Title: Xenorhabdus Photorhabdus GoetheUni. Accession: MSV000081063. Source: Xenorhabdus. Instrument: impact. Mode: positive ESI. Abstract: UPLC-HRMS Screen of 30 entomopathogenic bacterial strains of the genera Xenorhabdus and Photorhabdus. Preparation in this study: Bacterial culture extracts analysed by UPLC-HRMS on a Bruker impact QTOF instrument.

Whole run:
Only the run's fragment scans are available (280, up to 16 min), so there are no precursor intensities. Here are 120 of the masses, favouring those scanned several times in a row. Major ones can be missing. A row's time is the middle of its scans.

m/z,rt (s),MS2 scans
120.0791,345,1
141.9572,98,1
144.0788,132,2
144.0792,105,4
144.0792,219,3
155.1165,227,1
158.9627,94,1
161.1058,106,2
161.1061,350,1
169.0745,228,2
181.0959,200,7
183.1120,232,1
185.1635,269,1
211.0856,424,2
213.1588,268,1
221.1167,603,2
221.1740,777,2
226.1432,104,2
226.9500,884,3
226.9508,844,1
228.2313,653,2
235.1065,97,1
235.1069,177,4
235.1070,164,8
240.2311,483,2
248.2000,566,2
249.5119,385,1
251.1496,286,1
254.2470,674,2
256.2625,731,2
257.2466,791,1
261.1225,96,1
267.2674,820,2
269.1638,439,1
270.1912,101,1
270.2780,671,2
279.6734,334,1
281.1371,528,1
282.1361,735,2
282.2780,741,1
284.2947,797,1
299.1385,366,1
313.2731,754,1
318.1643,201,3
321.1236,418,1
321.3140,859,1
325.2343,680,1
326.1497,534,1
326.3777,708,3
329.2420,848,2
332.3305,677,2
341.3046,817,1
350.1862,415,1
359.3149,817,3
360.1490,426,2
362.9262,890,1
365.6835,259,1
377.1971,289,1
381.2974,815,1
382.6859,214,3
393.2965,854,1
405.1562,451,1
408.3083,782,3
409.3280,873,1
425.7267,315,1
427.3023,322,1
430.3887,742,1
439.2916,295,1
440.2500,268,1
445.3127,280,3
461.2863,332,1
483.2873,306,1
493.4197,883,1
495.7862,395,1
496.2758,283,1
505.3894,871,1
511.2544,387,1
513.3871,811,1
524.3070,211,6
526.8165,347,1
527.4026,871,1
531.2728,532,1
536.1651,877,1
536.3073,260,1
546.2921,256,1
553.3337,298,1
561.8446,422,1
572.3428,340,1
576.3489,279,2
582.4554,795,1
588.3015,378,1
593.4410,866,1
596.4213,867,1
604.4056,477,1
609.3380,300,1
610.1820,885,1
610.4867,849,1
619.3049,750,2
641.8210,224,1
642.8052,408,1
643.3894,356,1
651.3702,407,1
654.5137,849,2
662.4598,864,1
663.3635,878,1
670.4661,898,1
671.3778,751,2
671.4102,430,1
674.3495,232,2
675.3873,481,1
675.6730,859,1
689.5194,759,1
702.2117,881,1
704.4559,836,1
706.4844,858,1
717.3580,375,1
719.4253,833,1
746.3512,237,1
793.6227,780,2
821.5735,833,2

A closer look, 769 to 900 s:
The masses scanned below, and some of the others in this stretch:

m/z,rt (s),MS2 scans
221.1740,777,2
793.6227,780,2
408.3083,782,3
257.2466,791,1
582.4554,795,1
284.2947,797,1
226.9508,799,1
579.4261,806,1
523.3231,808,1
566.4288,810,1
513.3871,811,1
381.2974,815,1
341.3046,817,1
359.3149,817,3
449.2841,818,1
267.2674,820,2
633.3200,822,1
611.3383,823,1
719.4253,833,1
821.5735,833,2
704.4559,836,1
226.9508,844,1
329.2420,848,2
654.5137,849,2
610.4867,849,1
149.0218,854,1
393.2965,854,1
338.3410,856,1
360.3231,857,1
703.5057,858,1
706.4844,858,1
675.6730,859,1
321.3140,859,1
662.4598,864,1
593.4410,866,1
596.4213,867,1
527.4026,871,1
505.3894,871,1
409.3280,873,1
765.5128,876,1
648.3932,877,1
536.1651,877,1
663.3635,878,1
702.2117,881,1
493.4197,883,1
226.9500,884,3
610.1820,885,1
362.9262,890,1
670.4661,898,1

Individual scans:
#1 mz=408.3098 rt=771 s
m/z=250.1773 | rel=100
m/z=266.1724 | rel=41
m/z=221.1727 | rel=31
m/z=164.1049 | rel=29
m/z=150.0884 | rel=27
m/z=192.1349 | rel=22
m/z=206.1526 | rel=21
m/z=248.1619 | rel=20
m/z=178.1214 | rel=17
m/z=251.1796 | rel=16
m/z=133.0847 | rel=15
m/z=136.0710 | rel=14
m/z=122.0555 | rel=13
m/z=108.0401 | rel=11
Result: Candidate ion formulas, none certain: C24H42NO4+ 0.71. Under C24H42NO4+: assigned ions: 266.1724 C15H24NO3+, 250.1773 C15H24NO2+, 248.1619 C15H22NO2+, 221.1727 C11H25O4+, 206.1526 C13H20NO+, 192.1349 C12H18NO+, 178.1214 C11H16NO+, 164.1049 C10H14NO+, 150.0884 C9H12NO+. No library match.

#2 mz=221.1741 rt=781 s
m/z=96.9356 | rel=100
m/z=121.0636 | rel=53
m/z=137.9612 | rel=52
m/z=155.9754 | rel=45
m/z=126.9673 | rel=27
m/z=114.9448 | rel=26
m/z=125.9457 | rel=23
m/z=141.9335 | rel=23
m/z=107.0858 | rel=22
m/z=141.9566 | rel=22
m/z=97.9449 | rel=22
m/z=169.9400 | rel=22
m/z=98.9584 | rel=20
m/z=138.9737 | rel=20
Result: No formula scored well. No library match.

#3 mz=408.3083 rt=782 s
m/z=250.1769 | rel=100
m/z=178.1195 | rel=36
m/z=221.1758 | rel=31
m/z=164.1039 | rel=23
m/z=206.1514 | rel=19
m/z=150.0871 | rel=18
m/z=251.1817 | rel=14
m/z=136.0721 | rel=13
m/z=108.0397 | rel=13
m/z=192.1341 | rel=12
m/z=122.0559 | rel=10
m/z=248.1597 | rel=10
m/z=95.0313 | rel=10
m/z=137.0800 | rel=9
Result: Candidate ion formulas, none certain: C24H42NO4+ 0.85. Under C24H42NO4+: fragments: 250.1769 C15H24NO2+, 248.1597 C15H22NO2+, 206.1514 C13H20NO+, 178.1195 C11H16NO+, 164.1039 C10H14NO+, 137.0800 C5H13O4+, 95.0313 C2H7O4+. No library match.

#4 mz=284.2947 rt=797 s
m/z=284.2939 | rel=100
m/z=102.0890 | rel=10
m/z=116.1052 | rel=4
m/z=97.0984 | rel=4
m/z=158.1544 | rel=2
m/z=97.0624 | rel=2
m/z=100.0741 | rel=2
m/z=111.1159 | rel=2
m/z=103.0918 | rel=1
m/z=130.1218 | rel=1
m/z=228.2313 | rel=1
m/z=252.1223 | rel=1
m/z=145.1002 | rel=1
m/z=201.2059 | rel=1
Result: Likely formula C18H37NO ([M+H]+, ion C18H38NO+).
Peaks: 97.0624 C6H9O+ | 97.0984 C7H13+ | 100.0741 C5H10NO+ | 102.0890 C5H12NO+ | 111.1159 C8H15+ | 116.1052 C6H14NO+ | 130.1218 C7H16NO+ | 228.2313 C14H30NO+ (C4H8 lost) | 284.2939 C18H38NO+ precursor
Ranked candidates for C18H37NO [M+H]+: N,N-dimethylhexadecanamide, CCCCCCCCCCCCCCCC(=O)N(C)C (0.38) | none of these (0.62)

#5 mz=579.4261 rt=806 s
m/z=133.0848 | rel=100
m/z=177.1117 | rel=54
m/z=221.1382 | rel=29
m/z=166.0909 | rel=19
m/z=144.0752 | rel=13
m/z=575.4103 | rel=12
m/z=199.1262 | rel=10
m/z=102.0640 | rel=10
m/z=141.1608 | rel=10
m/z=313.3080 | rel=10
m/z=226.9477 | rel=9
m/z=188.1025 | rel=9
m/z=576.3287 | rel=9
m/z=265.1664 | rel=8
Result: Fragments with one fitting formula: 141.1608 C10H21+. No formula scored well. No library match.

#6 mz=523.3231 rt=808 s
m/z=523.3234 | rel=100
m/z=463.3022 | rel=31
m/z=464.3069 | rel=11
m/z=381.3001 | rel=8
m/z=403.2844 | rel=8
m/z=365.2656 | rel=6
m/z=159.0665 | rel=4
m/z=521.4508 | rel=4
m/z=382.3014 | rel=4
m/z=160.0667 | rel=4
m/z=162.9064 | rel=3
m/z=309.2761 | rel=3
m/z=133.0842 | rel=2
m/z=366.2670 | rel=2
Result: Likely formula C27H48O8 ([M+Na]+, ion C27H48NaO8+). A better scan would help confirm this.
Peaks: 381.3001 C23H41O4+ | 403.2844 C25H39O4+ | 523.3234 C27H48NaO8+ precursor
Ranked candidates for C27H48O8 [M+Na]+: 2,3-diacetyloxypropyl 12-acetyloxyoctadecanoate, CCCCCCC(CCCCCCCCCCC(=O)OCC(COC(C)=O)OC(C)=O)OC(C)=O (0.30) | 1,3-diacetyloxypropan-2-yl 12-acetyloxyoctadecanoate, CCCCCCC(CCCCCCCCCCC(=O)OC(COC(C)=O)COC(C)=O)OC(C)=O (0.06) | CCCCCCCC(CCCCCCCCCC(=O)OCC(COC(C)=O)OC(C)=O)OC(C)=O (0.05) | 2,3-diacetyloxypropyl 3-acetyloxyoctadecanoate, CCCCCCCCCCCCCCCC(CC(=O)OCC(COC(C)=O)OC(C)=O)OC(C)=O (0.03) | none of these (0.56)

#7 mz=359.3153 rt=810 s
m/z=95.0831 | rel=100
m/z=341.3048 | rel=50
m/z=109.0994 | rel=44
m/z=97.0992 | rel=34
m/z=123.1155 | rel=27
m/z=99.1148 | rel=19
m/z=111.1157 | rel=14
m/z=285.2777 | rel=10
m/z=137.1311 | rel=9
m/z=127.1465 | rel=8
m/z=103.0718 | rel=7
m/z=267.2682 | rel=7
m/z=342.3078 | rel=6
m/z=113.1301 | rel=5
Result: Likely the lipid MG 18:0 (C21H42O4, [M+H]+).
Peaks: 95.0831 C7H11+ | 97.0992 C7H13+ | 99.1148 C7H15+ | 109.0994 C8H13+ | 111.1157 C8H15+ | 113.1301 C8H17+ | 123.1155 C9H15+ | 127.1465 C9H19+ | 137.1311 C10H17+ | 267.2682 C18H35O+ (C3H8O3 lost) | 285.2777 C18H37O2+ (C3H6O2 lost) | 341.3048 C21H41O3+ (H2O lost)

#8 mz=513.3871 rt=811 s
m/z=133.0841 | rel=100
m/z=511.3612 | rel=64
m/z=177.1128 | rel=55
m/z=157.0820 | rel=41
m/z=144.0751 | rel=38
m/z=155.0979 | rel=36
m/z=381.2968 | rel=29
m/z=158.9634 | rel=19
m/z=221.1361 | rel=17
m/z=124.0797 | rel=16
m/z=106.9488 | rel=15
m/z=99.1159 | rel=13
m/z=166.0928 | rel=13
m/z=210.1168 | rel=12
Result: Fragments with one fitting formula: 99.1159 C7H15+. No formula scored well. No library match.

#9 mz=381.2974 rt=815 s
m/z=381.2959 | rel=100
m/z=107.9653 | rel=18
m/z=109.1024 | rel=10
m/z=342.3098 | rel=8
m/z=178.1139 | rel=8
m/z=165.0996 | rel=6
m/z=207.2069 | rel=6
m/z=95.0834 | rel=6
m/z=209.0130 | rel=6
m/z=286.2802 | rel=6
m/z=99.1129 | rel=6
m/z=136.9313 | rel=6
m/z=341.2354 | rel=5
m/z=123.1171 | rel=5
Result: Appears at about the same time as scan 7, and together they fit one molecule, C21H42O4, as [M+H]+ there and [M+Na]+ here. That would make the ion C21H42NaO4+.

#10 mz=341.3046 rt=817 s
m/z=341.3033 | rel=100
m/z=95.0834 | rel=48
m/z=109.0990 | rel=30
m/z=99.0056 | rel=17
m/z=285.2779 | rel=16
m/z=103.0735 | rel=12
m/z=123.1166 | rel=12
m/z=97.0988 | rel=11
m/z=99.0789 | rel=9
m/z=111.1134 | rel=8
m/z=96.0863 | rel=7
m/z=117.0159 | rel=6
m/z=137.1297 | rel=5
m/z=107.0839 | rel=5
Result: Comes out with scan 7, and the two masses fit one molecule, C21H42O4, as [M+H]+ there and [M+H-H2O]+ here. Likely the lipid MG 18:0 (C21H42O4, [M+H-H2O]+).
Peaks: 95.0834 C7H11+ | 97.0988 C7H13+ | 99.0789 C6H11O+ | 103.0735 C5H11O2+ | 107.0839 C8H11+ | 109.0990 C8H13+ | 123.1166 C9H15+ | 137.1297 C10H17+ | 285.2779 C18H37O2+ (C3H4O lost) | 341.3033 C21H41O3+ precursor

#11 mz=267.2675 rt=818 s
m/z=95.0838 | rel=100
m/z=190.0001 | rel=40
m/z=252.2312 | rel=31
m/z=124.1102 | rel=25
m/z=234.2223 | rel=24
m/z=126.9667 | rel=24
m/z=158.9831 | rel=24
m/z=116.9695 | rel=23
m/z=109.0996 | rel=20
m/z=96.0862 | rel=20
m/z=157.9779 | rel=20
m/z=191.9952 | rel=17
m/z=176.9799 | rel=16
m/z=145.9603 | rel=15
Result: Ion formula probably C18H35O+. Much of the strong signal is not assigned to this ion.

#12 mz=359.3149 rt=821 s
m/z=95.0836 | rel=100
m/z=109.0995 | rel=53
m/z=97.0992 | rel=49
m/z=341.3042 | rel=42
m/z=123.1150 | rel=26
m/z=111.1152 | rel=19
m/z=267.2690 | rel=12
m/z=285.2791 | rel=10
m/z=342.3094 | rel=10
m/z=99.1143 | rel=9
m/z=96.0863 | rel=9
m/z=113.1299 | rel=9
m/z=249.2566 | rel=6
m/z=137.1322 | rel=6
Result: Lipid MG 18:0 (C21H42O4, [M+H]+); chains and positions are not fixed.
Peaks: 95.0836 C7H11+ | 97.0992 C7H13+ | 99.1143 C7H15+ | 109.0995 C8H13+ | 111.1152 C8H15+ | 113.1299 C8H17+ | 123.1150 C9H15+ | 137.1322 C10H17+ | 249.2566 C18H33+ | 285.2791 C18H37O2+ (C3H6O2 lost) | 341.3042 C21H41O3+ (H2O lost)

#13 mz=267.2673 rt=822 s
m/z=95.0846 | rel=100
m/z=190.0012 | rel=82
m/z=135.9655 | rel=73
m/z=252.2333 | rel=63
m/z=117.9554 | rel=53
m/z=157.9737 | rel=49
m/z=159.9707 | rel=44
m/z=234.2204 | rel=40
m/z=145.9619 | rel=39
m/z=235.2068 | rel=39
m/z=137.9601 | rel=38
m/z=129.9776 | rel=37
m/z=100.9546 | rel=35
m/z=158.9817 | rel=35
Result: Ion formula probably C18H35O+. Much of the strong signal is not assigned to this ion.

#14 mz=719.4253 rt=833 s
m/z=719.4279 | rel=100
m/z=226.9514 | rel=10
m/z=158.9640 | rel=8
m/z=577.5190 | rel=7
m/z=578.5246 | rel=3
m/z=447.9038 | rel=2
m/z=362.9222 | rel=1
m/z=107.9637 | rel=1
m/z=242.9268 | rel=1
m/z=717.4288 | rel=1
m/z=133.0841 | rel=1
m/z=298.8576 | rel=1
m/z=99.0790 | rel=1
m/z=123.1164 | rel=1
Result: Ion formula probably C42H64KO7+. This ion alone may not settle the call.

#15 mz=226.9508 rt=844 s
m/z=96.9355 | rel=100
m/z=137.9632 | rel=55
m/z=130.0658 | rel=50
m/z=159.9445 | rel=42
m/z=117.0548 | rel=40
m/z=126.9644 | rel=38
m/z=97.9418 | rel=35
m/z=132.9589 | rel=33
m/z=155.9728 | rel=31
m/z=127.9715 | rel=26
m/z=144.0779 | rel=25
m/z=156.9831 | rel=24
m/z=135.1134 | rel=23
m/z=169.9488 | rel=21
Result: No formula scored well. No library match.

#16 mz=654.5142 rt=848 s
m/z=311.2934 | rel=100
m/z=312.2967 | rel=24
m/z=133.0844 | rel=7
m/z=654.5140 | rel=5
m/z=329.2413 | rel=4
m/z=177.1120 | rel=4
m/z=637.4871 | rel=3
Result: [M+NH4]+ of C34H68O10; probably CCCCCCCCCCCCCCCCCC(=O)OCCOCCOCCOCCOCCOCCOCCOCCO or a near isomer. Class: Fatty Acyls.
Peaks: 311.2934 C20H39O2+ | 329.2413 C22H33O2+ | 654.5140 C34H72NO10+ precursor

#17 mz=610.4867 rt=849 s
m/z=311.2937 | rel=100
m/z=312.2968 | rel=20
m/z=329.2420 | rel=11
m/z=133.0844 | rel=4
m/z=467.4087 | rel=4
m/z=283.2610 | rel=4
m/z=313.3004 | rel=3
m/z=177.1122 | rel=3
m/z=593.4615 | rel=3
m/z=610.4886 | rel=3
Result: Tentatively CCCCCCCCCCCCCCCCCC(=O)OCCOCCOCCOCCOCCOCCOCCO or a related isomer (C32H64O9, [M+NH4]+). Class: Fatty Acyls.
Peaks: 311.2937 C20H39O2+ | 329.2420 C22H33O2+ | 467.4087 C29H55O4+ | 610.4886 C32H68NO9+ precursor

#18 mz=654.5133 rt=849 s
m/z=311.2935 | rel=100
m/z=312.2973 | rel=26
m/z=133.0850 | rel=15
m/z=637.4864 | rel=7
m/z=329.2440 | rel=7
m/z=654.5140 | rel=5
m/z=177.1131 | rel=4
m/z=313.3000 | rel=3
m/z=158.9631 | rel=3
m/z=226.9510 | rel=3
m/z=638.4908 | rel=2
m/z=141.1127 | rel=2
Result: [M+NH4]+ of C34H68O10; probably CCCCCCCCCCCCCCCCCC(=O)OCCOCCOCCOCCOCCOCCOCCOCCO or a near isomer. Class: Fatty Acyls.
Peaks: 311.2935 C20H39O2+ | 329.2440 C22H33O2+ | 637.4864 C34H69O10+ (NH3 lost) | 654.5140 C34H72NO10+ precursor

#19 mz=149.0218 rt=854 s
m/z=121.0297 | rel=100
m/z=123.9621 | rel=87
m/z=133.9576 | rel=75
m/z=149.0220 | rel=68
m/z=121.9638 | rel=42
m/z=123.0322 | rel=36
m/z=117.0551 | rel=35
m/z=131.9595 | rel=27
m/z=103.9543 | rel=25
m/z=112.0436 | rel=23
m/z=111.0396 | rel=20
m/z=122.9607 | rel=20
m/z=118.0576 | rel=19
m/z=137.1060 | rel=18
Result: Ion formula probably C8H5O3+. A better scan would help confirm this. Much of the strong signal is not assigned to this ion.

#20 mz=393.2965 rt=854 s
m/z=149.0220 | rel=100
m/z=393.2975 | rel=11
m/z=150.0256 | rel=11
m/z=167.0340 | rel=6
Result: Likely formula C22H42O4 ([M+Na]+, ion C22H42NaO4+).

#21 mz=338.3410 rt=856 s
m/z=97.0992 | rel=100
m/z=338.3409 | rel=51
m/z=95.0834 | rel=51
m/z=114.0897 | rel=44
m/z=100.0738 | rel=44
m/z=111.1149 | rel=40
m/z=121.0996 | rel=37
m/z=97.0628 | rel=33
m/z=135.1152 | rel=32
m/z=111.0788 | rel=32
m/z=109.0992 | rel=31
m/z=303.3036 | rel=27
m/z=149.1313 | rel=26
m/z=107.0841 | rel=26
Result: [M+H]+ of C22H43NO. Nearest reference: FA 22:1 amide; the fit is partial. Belongs to fatty acid amide.
Peaks: 95.0834 C7H11+ | 97.0992 C7H13+ | 100.0738 C5H10NO+ | 107.0841 C8H11+ | 109.0992 C8H13+ | 111.1149 C8H15+ | 114.0897 C6H12NO+ | 121.0996 C9H13+ | 135.1152 C10H15+ | 149.1313 C11H17+ | 303.3036 C22H39+ (H2O + NH3 lost) | 338.3409 C22H44NO+ precursor

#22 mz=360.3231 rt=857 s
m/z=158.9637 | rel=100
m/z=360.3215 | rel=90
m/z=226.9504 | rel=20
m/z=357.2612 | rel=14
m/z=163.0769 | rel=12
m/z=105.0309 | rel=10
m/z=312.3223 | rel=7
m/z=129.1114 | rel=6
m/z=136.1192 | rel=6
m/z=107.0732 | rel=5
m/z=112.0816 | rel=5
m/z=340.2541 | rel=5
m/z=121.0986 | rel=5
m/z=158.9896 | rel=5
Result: Appears at about the same time as scan 21, and together they fit one molecule, C22H43NO, as [M+H]+ there and [M+Na]+ here. The ion is then C22H43NNaO+.

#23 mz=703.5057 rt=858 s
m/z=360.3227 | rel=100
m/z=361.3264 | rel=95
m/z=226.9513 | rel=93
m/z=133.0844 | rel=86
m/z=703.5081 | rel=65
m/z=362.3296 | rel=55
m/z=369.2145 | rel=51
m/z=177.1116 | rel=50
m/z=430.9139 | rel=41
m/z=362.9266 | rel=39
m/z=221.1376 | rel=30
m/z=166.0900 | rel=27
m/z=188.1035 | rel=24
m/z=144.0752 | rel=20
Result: No formula scored well. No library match.

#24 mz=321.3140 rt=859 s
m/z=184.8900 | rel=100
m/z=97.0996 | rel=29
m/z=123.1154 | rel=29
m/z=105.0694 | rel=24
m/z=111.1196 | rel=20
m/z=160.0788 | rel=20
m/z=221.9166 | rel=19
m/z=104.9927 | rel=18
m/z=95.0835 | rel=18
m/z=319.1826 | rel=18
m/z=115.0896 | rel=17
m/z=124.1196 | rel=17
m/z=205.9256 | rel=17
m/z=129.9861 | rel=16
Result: Elutes with scan 21, and together they fit one molecule, C22H43NO, as [M+H]+ there and [M+H-NH3]+ here. So this ion is probably C22H41O+.

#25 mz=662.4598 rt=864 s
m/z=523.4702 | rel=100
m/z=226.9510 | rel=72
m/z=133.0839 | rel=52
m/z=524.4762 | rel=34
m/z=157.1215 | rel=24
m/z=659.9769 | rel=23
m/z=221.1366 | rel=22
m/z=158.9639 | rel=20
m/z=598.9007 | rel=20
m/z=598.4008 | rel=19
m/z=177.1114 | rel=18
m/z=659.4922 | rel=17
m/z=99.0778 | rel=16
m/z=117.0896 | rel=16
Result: No formula scored well. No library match.

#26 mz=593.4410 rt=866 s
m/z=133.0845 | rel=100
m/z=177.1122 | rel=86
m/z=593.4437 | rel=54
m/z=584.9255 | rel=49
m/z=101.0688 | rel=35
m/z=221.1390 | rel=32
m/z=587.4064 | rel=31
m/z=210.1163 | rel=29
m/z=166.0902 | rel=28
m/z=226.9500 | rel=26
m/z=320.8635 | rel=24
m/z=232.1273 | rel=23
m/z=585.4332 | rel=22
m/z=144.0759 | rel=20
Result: Fragments with one fitting formula: 101.0688 C4H9N2O+. No formula scored well. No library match.

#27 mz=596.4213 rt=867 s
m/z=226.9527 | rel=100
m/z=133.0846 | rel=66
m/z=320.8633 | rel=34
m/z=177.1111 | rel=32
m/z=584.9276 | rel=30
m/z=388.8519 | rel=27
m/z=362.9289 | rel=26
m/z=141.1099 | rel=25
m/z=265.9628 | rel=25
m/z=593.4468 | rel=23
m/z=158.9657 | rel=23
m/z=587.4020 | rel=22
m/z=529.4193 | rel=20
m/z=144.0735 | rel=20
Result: Fragments with one fitting formula: 144.0735 C5H10N3O2+. No formula scored well. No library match.

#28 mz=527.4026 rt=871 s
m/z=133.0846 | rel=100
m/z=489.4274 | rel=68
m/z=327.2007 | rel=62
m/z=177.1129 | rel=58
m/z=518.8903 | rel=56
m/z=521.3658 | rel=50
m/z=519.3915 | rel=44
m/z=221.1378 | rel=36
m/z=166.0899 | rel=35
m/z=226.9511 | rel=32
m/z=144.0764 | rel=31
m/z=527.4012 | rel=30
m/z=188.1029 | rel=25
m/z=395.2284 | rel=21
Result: No formula scored well. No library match.

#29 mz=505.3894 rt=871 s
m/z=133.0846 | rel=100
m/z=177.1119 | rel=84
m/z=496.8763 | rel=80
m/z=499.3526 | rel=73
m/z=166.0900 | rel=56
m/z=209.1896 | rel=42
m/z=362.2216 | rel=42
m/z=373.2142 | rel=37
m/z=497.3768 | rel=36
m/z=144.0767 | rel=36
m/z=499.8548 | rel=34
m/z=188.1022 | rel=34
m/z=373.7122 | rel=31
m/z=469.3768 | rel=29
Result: No formula scored well. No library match.

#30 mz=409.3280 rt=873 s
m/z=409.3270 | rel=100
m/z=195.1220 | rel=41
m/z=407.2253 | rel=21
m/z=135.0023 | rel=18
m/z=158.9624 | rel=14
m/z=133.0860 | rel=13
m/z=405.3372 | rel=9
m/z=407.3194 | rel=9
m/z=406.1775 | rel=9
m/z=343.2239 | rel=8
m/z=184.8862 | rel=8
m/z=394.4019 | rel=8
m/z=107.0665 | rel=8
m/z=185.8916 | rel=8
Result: Ion formula probably C23H46NaO4+. This ion alone may not settle the call.

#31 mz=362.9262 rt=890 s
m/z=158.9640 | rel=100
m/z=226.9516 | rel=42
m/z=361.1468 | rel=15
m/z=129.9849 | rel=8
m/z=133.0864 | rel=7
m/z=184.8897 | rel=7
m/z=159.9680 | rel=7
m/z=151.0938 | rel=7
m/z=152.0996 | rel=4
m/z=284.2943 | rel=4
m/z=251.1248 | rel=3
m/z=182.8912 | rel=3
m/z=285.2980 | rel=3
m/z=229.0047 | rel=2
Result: Reads as salt cluster ion. A better scan would help confirm this.

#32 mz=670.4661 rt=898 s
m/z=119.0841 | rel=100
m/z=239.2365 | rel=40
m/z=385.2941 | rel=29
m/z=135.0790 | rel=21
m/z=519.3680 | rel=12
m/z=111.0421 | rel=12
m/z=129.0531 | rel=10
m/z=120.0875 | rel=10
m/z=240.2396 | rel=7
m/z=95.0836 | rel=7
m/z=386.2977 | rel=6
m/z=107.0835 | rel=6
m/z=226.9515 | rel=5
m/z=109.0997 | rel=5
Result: Ion formula probably C40H64NO7+.
Peaks: 95.0836 C7H11+ | 107.0835 C8H11+ | 109.0997 C8H13+ | 111.0421 C6H7O2+ | 119.0841 C9H11+ | 129.0531 C6H9O3+ | 135.0790 C9H11O+ | 239.2365 C16H31O+ | 519.3680 C31H51O6+

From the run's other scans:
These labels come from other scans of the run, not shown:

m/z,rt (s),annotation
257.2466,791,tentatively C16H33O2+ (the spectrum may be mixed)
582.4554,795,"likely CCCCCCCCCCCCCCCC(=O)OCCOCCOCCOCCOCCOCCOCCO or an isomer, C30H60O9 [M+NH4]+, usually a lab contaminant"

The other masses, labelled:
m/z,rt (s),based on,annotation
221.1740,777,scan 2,unknown
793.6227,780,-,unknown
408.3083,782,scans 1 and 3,unknown
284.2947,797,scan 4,probably C18H37NO [M+H]+
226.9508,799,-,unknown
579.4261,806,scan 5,unknown
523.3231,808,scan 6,probably C27H48O8 [M+Na]+
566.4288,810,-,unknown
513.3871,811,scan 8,unknown
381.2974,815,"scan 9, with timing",probably [M+Na]+ of the molecule that gives 359.3149 (likely MG 18:0)
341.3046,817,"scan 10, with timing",probably [M+H-H2O]+ of the molecule that gives 359.3149 (likely MG 18:0)
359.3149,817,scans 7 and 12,"likely MG 18:0, C21H42O4 [M+H]+"
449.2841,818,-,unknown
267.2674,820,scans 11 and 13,tentatively C18H35O+ (the spectrum may be mixed)
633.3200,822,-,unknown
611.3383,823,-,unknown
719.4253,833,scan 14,tentatively C42H64KO7+
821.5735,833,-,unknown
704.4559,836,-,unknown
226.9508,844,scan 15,unknown
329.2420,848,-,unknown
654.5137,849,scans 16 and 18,"likely CCCCCCCCCCCCCCCCCC(=O)OCCOCCOCCOCCOCCOCCOCCOCCO or an isomer, C34H68O10 [M+NH4]+, usually a lab contaminant"
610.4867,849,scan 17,"tentatively CCCCCCCCCCCCCCCCCC(=O)OCCOCCOCCOCCOCCOCCOCCO or an isomer, C32H64O9 [M+NH4]+, usually a lab contaminant"
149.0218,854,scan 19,tentatively C8H5O3+ (the spectrum may be mixed)
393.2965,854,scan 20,probably C22H42O4 [M+Na]+
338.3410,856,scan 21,"tentatively FA 22:1 amide or an isomer, C22H43NO [M+H]+, usually a lab contaminant"
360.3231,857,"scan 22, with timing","probably [M+Na]+ of the molecule that gives 338.3410 (tentatively FA 22:1 amide or an isomer), usually a lab contaminant"
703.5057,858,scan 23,unknown
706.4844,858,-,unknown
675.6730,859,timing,"probably [2M+H]+ of the molecule that gives 338.3410 (tentatively FA 22:1 amide or an isomer), usually a lab contaminant"
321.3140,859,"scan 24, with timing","probably [M+H-NH3]+ of the molecule that gives 338.3410 (tentatively FA 22:1 amide or an isomer), usually a lab contaminant"
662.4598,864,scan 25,unknown
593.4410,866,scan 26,unknown
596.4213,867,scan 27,unknown
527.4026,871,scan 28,unknown
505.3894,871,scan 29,unknown
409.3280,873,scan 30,tentatively C23H46NaO4+
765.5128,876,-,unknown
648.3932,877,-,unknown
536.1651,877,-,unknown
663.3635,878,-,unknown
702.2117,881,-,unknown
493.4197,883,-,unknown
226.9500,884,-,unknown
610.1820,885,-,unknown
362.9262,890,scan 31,probably a salt cluster ion
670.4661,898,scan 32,tentatively C40H64NO7+

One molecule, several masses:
- At 817 s, 3 masses probably come from one molecule, likely MG 18:0 (C21H42O4): 359.3149 [M+H]+, 381.2974 [M+Na]+ and 341.3046 [M+H-H2O]+.
- At 856 s, 4 masses probably come from one molecule, tentatively FA 22:1 amide or an isomer (C22H43NO), usually a lab contaminant: 338.3410 [M+H]+, 360.3231 [M+Na]+, 675.6730 [2M+H]+ and 321.3140 [M+H-NH3]+.